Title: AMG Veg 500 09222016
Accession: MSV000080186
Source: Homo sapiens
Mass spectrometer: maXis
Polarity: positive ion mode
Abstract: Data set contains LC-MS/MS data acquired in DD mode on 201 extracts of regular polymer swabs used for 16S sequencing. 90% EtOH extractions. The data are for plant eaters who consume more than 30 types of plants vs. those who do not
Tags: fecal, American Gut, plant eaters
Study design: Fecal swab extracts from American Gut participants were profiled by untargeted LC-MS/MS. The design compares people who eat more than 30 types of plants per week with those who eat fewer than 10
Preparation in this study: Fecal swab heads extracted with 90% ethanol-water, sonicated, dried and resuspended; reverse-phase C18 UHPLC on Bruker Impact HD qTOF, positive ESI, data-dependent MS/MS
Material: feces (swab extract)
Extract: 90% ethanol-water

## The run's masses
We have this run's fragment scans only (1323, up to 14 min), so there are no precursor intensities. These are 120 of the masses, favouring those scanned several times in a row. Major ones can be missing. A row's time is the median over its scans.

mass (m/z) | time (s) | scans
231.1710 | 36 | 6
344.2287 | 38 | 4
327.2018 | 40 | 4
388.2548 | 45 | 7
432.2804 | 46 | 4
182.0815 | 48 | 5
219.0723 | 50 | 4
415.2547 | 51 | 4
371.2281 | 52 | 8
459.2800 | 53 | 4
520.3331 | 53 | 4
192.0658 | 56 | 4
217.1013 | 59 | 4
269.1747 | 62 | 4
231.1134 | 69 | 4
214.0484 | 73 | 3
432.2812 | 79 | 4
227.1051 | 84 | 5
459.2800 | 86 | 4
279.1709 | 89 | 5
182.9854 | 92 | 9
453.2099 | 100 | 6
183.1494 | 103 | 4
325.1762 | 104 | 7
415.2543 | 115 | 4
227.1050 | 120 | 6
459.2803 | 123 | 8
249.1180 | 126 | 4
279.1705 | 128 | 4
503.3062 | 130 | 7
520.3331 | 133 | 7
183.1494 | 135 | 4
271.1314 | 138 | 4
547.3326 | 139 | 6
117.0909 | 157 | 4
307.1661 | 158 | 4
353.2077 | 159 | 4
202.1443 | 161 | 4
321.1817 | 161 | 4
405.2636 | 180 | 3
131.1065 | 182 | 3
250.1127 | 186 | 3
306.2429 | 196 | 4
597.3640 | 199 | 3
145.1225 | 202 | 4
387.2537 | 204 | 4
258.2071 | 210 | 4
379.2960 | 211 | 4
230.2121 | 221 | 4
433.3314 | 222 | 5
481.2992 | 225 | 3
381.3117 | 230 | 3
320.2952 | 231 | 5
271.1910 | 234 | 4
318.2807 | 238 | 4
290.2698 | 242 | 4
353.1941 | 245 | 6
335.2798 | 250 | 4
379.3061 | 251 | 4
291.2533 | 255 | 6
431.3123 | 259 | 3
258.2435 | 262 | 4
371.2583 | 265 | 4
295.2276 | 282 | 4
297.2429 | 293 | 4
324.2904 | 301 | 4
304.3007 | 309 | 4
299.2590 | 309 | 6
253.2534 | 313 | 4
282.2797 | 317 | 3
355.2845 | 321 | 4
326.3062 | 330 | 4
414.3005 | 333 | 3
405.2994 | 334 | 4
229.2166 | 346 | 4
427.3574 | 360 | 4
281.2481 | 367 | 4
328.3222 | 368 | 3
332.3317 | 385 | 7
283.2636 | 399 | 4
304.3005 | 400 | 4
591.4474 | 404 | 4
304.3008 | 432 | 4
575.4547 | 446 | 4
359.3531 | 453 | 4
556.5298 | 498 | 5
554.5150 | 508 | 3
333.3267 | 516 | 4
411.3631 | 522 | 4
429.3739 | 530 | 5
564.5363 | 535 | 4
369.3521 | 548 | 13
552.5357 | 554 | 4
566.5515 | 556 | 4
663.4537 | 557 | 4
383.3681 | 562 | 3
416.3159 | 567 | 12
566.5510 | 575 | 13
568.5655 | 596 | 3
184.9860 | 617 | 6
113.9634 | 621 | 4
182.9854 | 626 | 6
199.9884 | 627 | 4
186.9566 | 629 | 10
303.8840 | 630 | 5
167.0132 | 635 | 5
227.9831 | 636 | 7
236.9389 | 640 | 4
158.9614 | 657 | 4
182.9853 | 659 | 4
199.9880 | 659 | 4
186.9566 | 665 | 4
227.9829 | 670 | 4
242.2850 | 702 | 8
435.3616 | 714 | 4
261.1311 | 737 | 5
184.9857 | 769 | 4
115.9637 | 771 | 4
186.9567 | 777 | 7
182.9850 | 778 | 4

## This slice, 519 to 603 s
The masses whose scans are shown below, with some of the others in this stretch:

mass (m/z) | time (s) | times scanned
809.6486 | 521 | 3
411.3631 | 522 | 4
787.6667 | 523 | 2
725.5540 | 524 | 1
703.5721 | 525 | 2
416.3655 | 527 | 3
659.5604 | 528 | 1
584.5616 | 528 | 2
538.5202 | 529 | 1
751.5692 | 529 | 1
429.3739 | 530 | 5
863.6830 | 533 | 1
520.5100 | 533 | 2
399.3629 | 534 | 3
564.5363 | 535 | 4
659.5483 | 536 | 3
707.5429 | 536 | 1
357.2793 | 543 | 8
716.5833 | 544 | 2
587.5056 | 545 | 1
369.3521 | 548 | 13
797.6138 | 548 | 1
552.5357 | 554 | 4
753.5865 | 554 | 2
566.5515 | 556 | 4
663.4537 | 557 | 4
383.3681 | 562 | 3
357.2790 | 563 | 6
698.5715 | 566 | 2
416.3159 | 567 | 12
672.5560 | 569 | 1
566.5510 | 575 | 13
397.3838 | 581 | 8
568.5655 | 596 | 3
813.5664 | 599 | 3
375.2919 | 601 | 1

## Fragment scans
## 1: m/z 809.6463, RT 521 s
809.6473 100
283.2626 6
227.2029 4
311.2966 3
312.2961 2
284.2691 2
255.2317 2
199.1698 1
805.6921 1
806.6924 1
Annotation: Best ion formula, uncertain: C46H90NaO9+. This ion alone may not settle the call.

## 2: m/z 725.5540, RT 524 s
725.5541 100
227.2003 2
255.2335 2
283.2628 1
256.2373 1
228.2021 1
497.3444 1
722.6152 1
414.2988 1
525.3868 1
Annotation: [M+Na]+ of C40H78O9; a weak lead is CCCCCCCCCCCCCCCC(=O)OCCOCCOCCOCCOCCOCCOC(=O)CCCCCCCCCCC or something close to it. (p = 0.52).
Fragment ions:
227.2003 = C14H27O2+
283.2628 = C18H35O2+
497.3444 = C26H50NaO7+
725.5541 = precursor

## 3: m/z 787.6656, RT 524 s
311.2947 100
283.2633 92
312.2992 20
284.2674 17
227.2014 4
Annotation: [M+H]+ of C46H90O9; a weak lead is CCCCCCCCCCCCCCCCCC(=O)OCCOCCOCCOCCOCCOCCOC(=O)CCCCCCCCCCCCCCC or something close to it. (p = 0.57).
Fragment ions:
283.2633 = C18H35O2+
311.2947 = C20H39O2+

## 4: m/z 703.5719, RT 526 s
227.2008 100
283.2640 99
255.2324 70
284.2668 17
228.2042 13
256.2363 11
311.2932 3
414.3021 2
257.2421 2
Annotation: Appears at about the same time as scan 2, and the two masses fit one molecule, C40H78O9, as [M+Na]+ there and [M+H]+ here. Likely CCCCCCCCCCCCCCCC(=O)OCCOCCOCCOCCOCCOCCOC(=O)CCCCCCCCCCC or a close isomer (C40H78O9, [M+H]+). (p = 0.72).
Fragment ions:
227.2008 = C14H27O2+
255.2324 = C16H31O2+
283.2640 = C18H35O2+

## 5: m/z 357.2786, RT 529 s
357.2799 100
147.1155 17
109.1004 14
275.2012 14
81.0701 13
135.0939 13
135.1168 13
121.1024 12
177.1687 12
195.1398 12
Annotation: Best ion formula, uncertain: C24H37O2+.

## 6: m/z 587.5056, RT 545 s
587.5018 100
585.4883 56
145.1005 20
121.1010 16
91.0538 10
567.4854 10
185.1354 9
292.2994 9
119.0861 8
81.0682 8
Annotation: Best ion formula, uncertain: C38H67O4+.

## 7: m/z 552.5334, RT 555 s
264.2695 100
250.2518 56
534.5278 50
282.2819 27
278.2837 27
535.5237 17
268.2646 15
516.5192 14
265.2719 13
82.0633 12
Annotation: Best ion formula, uncertain: C35H70NO3+. A better scan would help confirm this. (p = 0.55).
Fragment ions:
250.2518 = C17H32N+
264.2695 = C18H34N+
278.2837 = C19H36N+

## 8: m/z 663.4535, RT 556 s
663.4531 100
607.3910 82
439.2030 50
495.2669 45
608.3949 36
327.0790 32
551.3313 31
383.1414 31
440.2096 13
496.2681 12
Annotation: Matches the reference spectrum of Tris(2,4-di-tert-butylphenyl)phosphate. Formula C42H63O4P, ion [M+H]+, structure CC(C)(C)c1ccc(OP(=O)(Oc2ccc(C(C)(C)C)cc2C(C)(C)C)Oc2ccc(C(C)(C)C)cc2C(C)(C)C)c(C(C)(C)C)c1.
Fragment ions:
383.1414 = C22H24O4P+
439.2030 = C26H32O4P+
440.2096 = C26H33O4P+•
495.2669 = C30H40O4P+
607.3910 = C38H56O4P+ (loss of C4H8)
663.4531 = precursor

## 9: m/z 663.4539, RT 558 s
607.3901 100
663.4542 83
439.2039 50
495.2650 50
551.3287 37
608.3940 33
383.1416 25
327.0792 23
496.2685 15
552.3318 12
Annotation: Tris(2,4-di-tert-butylphenyl)phosphate, C42H63O4P, [M+H]+, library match (level 2). SMILES C(C)(C)(C)c1ccc(OP(=O)(Oc2ccc(C(C)(C)C)cc2C(C)(C)C)Oc2ccc(C(C)(C)C)cc2C(C)(C)C)c(C(C)(C)C)c1. (Organic acids and derivatives > Organic phosphoric acids and derivatives).
Fragment ions:
383.1416 = C22H24O4P+
439.2039 = C26H32O4P+
495.2650 = C30H40O4P+
551.3287 = C34H48O4P+
607.3901 = C38H56O4P+ (loss of C4H8)
663.4542 = precursor

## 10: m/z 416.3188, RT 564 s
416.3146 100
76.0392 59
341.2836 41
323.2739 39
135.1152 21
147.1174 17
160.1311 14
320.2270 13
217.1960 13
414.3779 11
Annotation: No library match. No formula scored well. Low-mass fragments fit 147.1174 C11H15+, 76.0392 C2H6NO2+.

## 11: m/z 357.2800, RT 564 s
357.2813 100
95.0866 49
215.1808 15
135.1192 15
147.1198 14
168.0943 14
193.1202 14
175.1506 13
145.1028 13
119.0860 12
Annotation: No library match. No formula scored well. Low-mass fragments fit 119.0860 C9H11+.

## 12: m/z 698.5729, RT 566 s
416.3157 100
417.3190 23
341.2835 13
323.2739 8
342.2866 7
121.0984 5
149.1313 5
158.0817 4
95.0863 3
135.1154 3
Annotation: Likely formula C44H75NO5 ([M+H]+, ion C44H76NO5+). (p = 0.80). Likely class: Steroids and steroid derivatives. A better scan would help confirm this.
Chance of each structure for C44H75NO5 [M+H]+:
CCCCCCCCC=CCCCCCCCC(=O)OC1CCC2(C)C(CCC3C2CCC2(C)C(C(C)CCC(=O)NCC(=O)O)CCC32)C1 (40%)
something else (60%)
Fragment ions:
323.2739 = C24H35+
341.2835 = C24H37O+
416.3157 = C26H42NO3+

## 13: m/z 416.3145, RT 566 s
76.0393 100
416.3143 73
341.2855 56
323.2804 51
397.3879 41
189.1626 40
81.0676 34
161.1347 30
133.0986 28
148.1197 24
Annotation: [M+H-H2O]+ of C26H43NO4; a weak lead is Glycolithocholic acid, CC(CCC(=O)NCC(=O)O)C1CCC2C3CCC4CC(O)CCC4(C)C3CCC12C or something close to it.

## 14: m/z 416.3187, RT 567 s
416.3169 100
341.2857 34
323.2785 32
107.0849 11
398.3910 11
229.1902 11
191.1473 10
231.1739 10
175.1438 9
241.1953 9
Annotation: Best ion formula, uncertain: C26H42NO3+. A better scan would help confirm this.

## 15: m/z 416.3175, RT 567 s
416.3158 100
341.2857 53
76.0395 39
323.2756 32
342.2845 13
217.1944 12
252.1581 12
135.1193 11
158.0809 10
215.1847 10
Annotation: Best ion formula, uncertain: C26H42NO3+.

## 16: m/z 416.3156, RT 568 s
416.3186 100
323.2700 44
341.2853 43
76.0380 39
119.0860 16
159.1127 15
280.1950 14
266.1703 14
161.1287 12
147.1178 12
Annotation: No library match. No formula scored well. Low-mass fragments fit 161.1287 C7H17N2O2+, 159.1127 C7H15N2O2+, 119.0860 C9H11+.

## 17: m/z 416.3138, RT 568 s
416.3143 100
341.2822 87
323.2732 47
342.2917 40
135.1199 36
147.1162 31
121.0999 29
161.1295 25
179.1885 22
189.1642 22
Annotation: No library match. No formula scored well. Neutral losses: C2H5NO2 to 341.2822. Low-mass fragments fit 147.1162 C11H15+.

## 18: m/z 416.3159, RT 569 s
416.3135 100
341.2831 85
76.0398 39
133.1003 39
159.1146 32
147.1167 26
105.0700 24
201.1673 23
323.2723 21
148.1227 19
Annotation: Composition C26H42NO3+; not identified further.

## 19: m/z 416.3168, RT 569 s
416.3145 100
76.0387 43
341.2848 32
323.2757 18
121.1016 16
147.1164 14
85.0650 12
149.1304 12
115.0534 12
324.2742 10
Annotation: Composition C26H42NO3+; not identified further.

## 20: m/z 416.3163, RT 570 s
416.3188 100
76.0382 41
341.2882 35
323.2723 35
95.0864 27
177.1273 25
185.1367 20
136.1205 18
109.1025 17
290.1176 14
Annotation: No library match. No formula scored well.

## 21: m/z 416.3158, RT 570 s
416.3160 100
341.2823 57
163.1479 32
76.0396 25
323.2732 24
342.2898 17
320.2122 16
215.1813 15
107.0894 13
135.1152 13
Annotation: Composition C26H42NO3+; not identified further. (p = 0.98). Likely class: Steroids and steroid derivatives.
Chance of each structure for C26H43NO4 [M+H-H2O]+:
Glycolithocholic acid, CC(CCC(=O)NCC(=O)O)C1CCC2C3CCC4CC(O)CCC4(C)C3CCC12C (26%)
something else (74%)
Fragment ions:
76.0396 = C2H6NO2+
163.1479 = C12H19+
320.2122 = C23H28O+•
323.2732 = C24H35+ (loss of C2H7NO3)
341.2823 = C24H37O+ (loss of C2H5NO2)
342.2898 = C24H38O+•
416.3160 = precursor

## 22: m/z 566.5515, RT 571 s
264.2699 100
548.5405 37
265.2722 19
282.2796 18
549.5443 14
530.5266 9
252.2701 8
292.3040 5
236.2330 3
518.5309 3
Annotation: Lipid: Cer 18:1;O2/18:0 (C36H71NO3, [M+H]+).
Fragment ions:
282.2796 = C18H36NO+
530.5266 = C36H68NO+ (loss of 2 H2O)
548.5405 = C36H70NO2+ (loss of H2O)

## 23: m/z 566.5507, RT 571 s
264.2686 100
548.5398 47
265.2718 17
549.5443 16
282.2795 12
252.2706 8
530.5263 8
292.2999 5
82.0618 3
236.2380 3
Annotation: Cer 18:1;O2/18:0, C36H71NO3, [M+H]+; ceramide by its class-specific fragments.
Fragment ions:
264.2686 = C18H34N+
282.2795 = C18H36NO+
292.2999 = C20H38N+
548.5398 = C36H70NO2+ (loss of H2O)

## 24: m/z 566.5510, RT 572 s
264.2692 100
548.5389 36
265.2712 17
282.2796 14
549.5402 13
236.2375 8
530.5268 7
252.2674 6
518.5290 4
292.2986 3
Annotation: Cer 18:1;O2/18:0, C36H71NO3, [M+H]+; ceramide by its class-specific fragments.
Fragment ions:
236.2375 = C16H30N+
252.2674 = C17H34N+
264.2692 = C18H34N+
282.2796 = C18H36NO+
518.5290 = C35H68NO+ (loss of CH4O2)
530.5268 = C36H68NO+ (loss of 2 H2O)
548.5389 = C36H70NO2+ (loss of H2O)

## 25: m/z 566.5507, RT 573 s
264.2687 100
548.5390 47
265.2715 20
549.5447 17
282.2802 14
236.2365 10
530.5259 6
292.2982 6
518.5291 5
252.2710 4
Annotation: Level 3: Cer 18:1;O2/18:0 | C36H71NO3 | [M+H]+.
Fragment ions:
236.2365 = C16H30N+
264.2687 = C18H34N+
282.2802 = C18H36NO+
292.2982 = C20H38N+
518.5291 = C35H68NO+ (loss of CH4O2)
548.5390 = C36H70NO2+ (loss of H2O)

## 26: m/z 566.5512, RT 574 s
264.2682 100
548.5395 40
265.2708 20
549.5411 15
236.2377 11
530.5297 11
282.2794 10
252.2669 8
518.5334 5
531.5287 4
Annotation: Fragments are those of a ceramide. Mass fits Cer 18:1;O2/18:0, C36H71NO3, as [M+H]+. Double-bond positions are not determined.
Fragment ions:
236.2377 = C16H30N+
264.2682 = C18H34N+
282.2794 = C18H36NO+
530.5297 = C36H68NO+ (loss of 2 H2O)
548.5395 = C36H70NO2+ (loss of H2O)

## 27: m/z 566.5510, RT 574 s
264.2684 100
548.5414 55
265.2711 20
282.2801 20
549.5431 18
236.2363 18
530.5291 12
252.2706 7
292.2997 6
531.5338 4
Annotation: ceramide; Cer 18:1;O2/18:0; C36H71NO3; [M+H]+.
Fragment ions:
236.2363 = C16H30N+
264.2684 = C18H34N+
282.2801 = C18H36NO+
292.2997 = C20H38N+
530.5291 = C36H68NO+ (loss of 2 H2O)
548.5414 = C36H70NO2+ (loss of H2O)

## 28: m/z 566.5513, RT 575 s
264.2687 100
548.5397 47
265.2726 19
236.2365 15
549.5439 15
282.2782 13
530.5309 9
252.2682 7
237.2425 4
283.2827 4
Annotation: ceramide; Cer 18:1;O2/18:0; C36H71NO3; [M+H]+.
Fragment ions:
236.2365 = C16H30N+
252.2682 = C17H34N+
264.2687 = C18H34N+
282.2782 = C18H36NO+
530.5309 = C36H68NO+ (loss of 2 H2O)
548.5397 = C36H70NO2+ (loss of H2O)

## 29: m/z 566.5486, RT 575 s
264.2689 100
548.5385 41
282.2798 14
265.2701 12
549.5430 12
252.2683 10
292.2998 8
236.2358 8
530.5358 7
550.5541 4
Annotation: Fragments are those of a ceramide. Mass fits Cer 18:1;O2/18:0, C36H71NO3, as [M+H]+.
Fragment ions:
252.2683 = C17H34N+
264.2689 = C18H34N+
282.2798 = C18H36NO+
292.2998 = C20H38N+
548.5385 = C36H70NO2+ (loss of H2O)

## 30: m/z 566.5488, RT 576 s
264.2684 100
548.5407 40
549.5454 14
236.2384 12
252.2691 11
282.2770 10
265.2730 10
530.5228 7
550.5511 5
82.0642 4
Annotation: ceramide; Cer 18:1;O2/18:0; C36H71NO3; [M+H]+.
Fragment ions:
82.0642 = C5H8N+
252.2691 = C17H34N+
264.2684 = C18H34N+
548.5407 = C36H70NO2+ (loss of H2O)

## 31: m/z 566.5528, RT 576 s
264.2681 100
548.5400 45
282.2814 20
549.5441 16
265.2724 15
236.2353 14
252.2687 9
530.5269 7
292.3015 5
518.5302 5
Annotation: Likely formula C36H71NO3 ([M+H]+, ion C36H72NO3+). A better scan would help confirm this. (p = 0.71).
Fragment ions:
252.2687 = C17H34N+
264.2681 = C18H34N+
518.5302 = C35H68NO+ (loss of CH4O2)
530.5269 = C36H68NO+ (loss of 2 H2O)
548.5400 = C36H70NO2+ (loss of H2O)

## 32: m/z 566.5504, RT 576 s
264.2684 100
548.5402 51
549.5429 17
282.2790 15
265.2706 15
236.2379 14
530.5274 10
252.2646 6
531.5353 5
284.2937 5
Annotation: Lipid: Cer 18:1;O2/18:0 (C36H71NO3, [M+H]+).
Fragment ions:
236.2379 = C16H30N+
264.2684 = C18H34N+
282.2790 = C18H36NO+
284.2937 = C18H38NO+
530.5274 = C36H68NO+ (loss of 2 H2O)
548.5402 = C36H70NO2+ (loss of H2O)

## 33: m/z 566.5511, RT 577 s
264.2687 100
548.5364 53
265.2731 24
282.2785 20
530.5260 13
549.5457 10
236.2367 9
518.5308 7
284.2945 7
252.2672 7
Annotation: Lipid: Cer 18:1;O2/18:0 (C36H71NO3, [M+H]+).
Fragment ions:
236.2367 = C16H30N+
252.2672 = C17H34N+
264.2687 = C18H34N+
282.2785 = C18H36NO+
284.2945 = C18H38NO+
518.5308 = C35H68NO+ (loss of CH4O2)

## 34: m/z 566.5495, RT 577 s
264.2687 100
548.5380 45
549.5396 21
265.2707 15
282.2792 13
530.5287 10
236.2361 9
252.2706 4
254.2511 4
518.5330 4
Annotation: Cer 18:1;O2/18:0, C36H71NO3, [M+H]+; ceramide by its class-specific fragments. Double-bond positions are not determined.
Fragment ions:
236.2361 = C16H30N+
264.2687 = C18H34N+
282.2792 = C18H36NO+
530.5287 = C36H68NO+ (loss of 2 H2O)
548.5380 = C36H70NO2+ (loss of H2O)

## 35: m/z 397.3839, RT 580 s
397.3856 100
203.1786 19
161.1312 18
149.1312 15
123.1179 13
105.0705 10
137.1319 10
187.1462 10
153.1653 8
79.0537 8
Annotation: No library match. No formula scored well. Low-mass fragments fit 137.1319 C10H17+, 105.0705 C8H9+, 79.0537 C6H7+.

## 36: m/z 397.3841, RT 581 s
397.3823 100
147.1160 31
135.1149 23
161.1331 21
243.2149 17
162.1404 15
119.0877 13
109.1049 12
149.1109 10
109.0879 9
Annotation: Composition C29H49+; not identified further.

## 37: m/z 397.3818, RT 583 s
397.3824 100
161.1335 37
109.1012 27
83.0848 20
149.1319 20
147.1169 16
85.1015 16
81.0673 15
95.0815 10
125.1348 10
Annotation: Composition C29H49+; not identified further. A better scan would help confirm this.

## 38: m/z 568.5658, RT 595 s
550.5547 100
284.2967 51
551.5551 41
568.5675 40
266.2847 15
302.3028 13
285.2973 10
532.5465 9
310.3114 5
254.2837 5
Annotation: Probably Cer 36:0;O2, C36H73NO3, as [M+H]+. (p = 0.87).
Fragment ions:
254.2837 = C17H36N+
266.2847 = C18H36N+
310.3114 = C20H40NO+
532.5465 = C36H70NO+ (loss of 2 H2O)
550.5547 = C36H72NO2+ (loss of H2O)
568.5675 = precursor

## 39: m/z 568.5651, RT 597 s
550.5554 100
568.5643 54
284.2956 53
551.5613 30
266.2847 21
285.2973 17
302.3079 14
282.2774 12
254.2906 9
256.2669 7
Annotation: Probably Cer 36:0;O2, C36H73NO3, as [M+H]+. (p = 0.86).
Fragment ions:
266.2847 = C18H36N+
284.2956 = C18H38NO+
550.5554 = C36H72NO2+ (loss of H2O)
568.5643 = precursor

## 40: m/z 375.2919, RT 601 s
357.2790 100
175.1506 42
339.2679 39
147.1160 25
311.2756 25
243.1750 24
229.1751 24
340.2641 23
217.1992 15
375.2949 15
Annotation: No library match. No formula scored well. Neutral losses: CH2O2 + H2O to 311.2756. Low-mass fragments fit 147.1160 C11H15+.

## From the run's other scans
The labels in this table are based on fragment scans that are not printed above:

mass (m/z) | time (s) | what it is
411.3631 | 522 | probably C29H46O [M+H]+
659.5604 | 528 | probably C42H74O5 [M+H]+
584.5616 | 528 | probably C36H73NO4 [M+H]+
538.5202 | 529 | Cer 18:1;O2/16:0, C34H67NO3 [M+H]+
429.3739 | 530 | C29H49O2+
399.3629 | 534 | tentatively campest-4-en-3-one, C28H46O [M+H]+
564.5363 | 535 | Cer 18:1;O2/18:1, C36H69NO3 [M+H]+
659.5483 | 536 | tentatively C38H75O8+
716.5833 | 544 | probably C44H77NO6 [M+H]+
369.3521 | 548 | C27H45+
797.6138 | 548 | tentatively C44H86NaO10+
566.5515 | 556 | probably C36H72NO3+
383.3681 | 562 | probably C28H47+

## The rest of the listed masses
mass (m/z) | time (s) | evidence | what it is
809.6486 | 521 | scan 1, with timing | probably [M+Na]+ of the molecule that gives 787.6667 (C46H90O9), usually a lab contaminant
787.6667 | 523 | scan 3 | tentatively CCCCCCCCCCCCCCCCCC(=O)OCCOCCOCCOCCOCCOCCOC(=O)CCCCCCCCCCCCCCC or an isomer, C46H90O9 [M+H]+, usually a lab contaminant
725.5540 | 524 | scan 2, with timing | probably [M+Na]+ of the molecule that gives 703.5721 (C40H78O9), usually a lab contaminant
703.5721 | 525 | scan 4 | likely CCCCCCCCCCCCCCCC(=O)OCCOCCOCCOCCOCCOCCOC(=O)CCCCCCCCCCC or an isomer, C40H78O9 [M+H]+, usually a lab contaminant
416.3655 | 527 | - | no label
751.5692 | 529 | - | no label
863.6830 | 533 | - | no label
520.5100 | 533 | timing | probably [M+H-H2O]+ of the molecule that gives 538.5202 (Cer 18:1;O2/16:0)
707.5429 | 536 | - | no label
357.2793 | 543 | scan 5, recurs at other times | tentatively C24H37O2+ (perhaps background, or a peak's tail)
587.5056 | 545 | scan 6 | tentatively C38H67O4+
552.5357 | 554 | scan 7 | tentatively C35H70NO3+
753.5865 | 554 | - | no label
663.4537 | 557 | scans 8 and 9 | putatively Tris(2,4-di-tert-butylphenyl)phosphate, C42H63O4P [M+H]+, usually a lab contaminant
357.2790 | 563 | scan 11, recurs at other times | no label (perhaps background, or a peak's tail)
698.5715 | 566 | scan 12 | probably C44H75NO5 [M+H]+
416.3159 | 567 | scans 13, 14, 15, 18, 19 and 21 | tentatively Glycolithocholic acid or an isomer, C26H43NO4 [M+H-H2O]+
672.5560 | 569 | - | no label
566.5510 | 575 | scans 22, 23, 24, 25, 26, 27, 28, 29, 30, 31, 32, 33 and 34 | Cer 18:1;O2/18:0, C36H71NO3 [M+H]+
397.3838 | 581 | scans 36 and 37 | probably C29H49+
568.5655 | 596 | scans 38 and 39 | likely Cer 36:0;O2, C36H73NO3 [M+H]+
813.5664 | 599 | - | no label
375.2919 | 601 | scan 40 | no label

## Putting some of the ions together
- At 523 s, 2 masses probably come from one molecule, tentatively CCCCCCCCCCCCCCCCCC(=O)OCCOCCOCCOCCOCCOCCOC(=O)CCCCCCCCCCCCCCC or an isomer (C46H90O9), usually a lab contaminant: 787.6667 [M+H]+ and 809.6486 [M+Na]+.
- At 525 s, 2 masses probably come from one molecule, likely CCCCCCCCCCCCCCCC(=O)OCCOCCOCCOCCOCCOCCOC(=O)CCCCCCCCCCC or an isomer (C40H78O9), usually a lab contaminant: 703.5721 [M+H]+ and 725.5540 [M+Na]+.
- At 529 s, 2 masses probably come from one molecule, Cer 18:1;O2/16:0 (C34H67NO3): 538.5202 [M+H]+ and 520.5100 [M+H-H2O]+.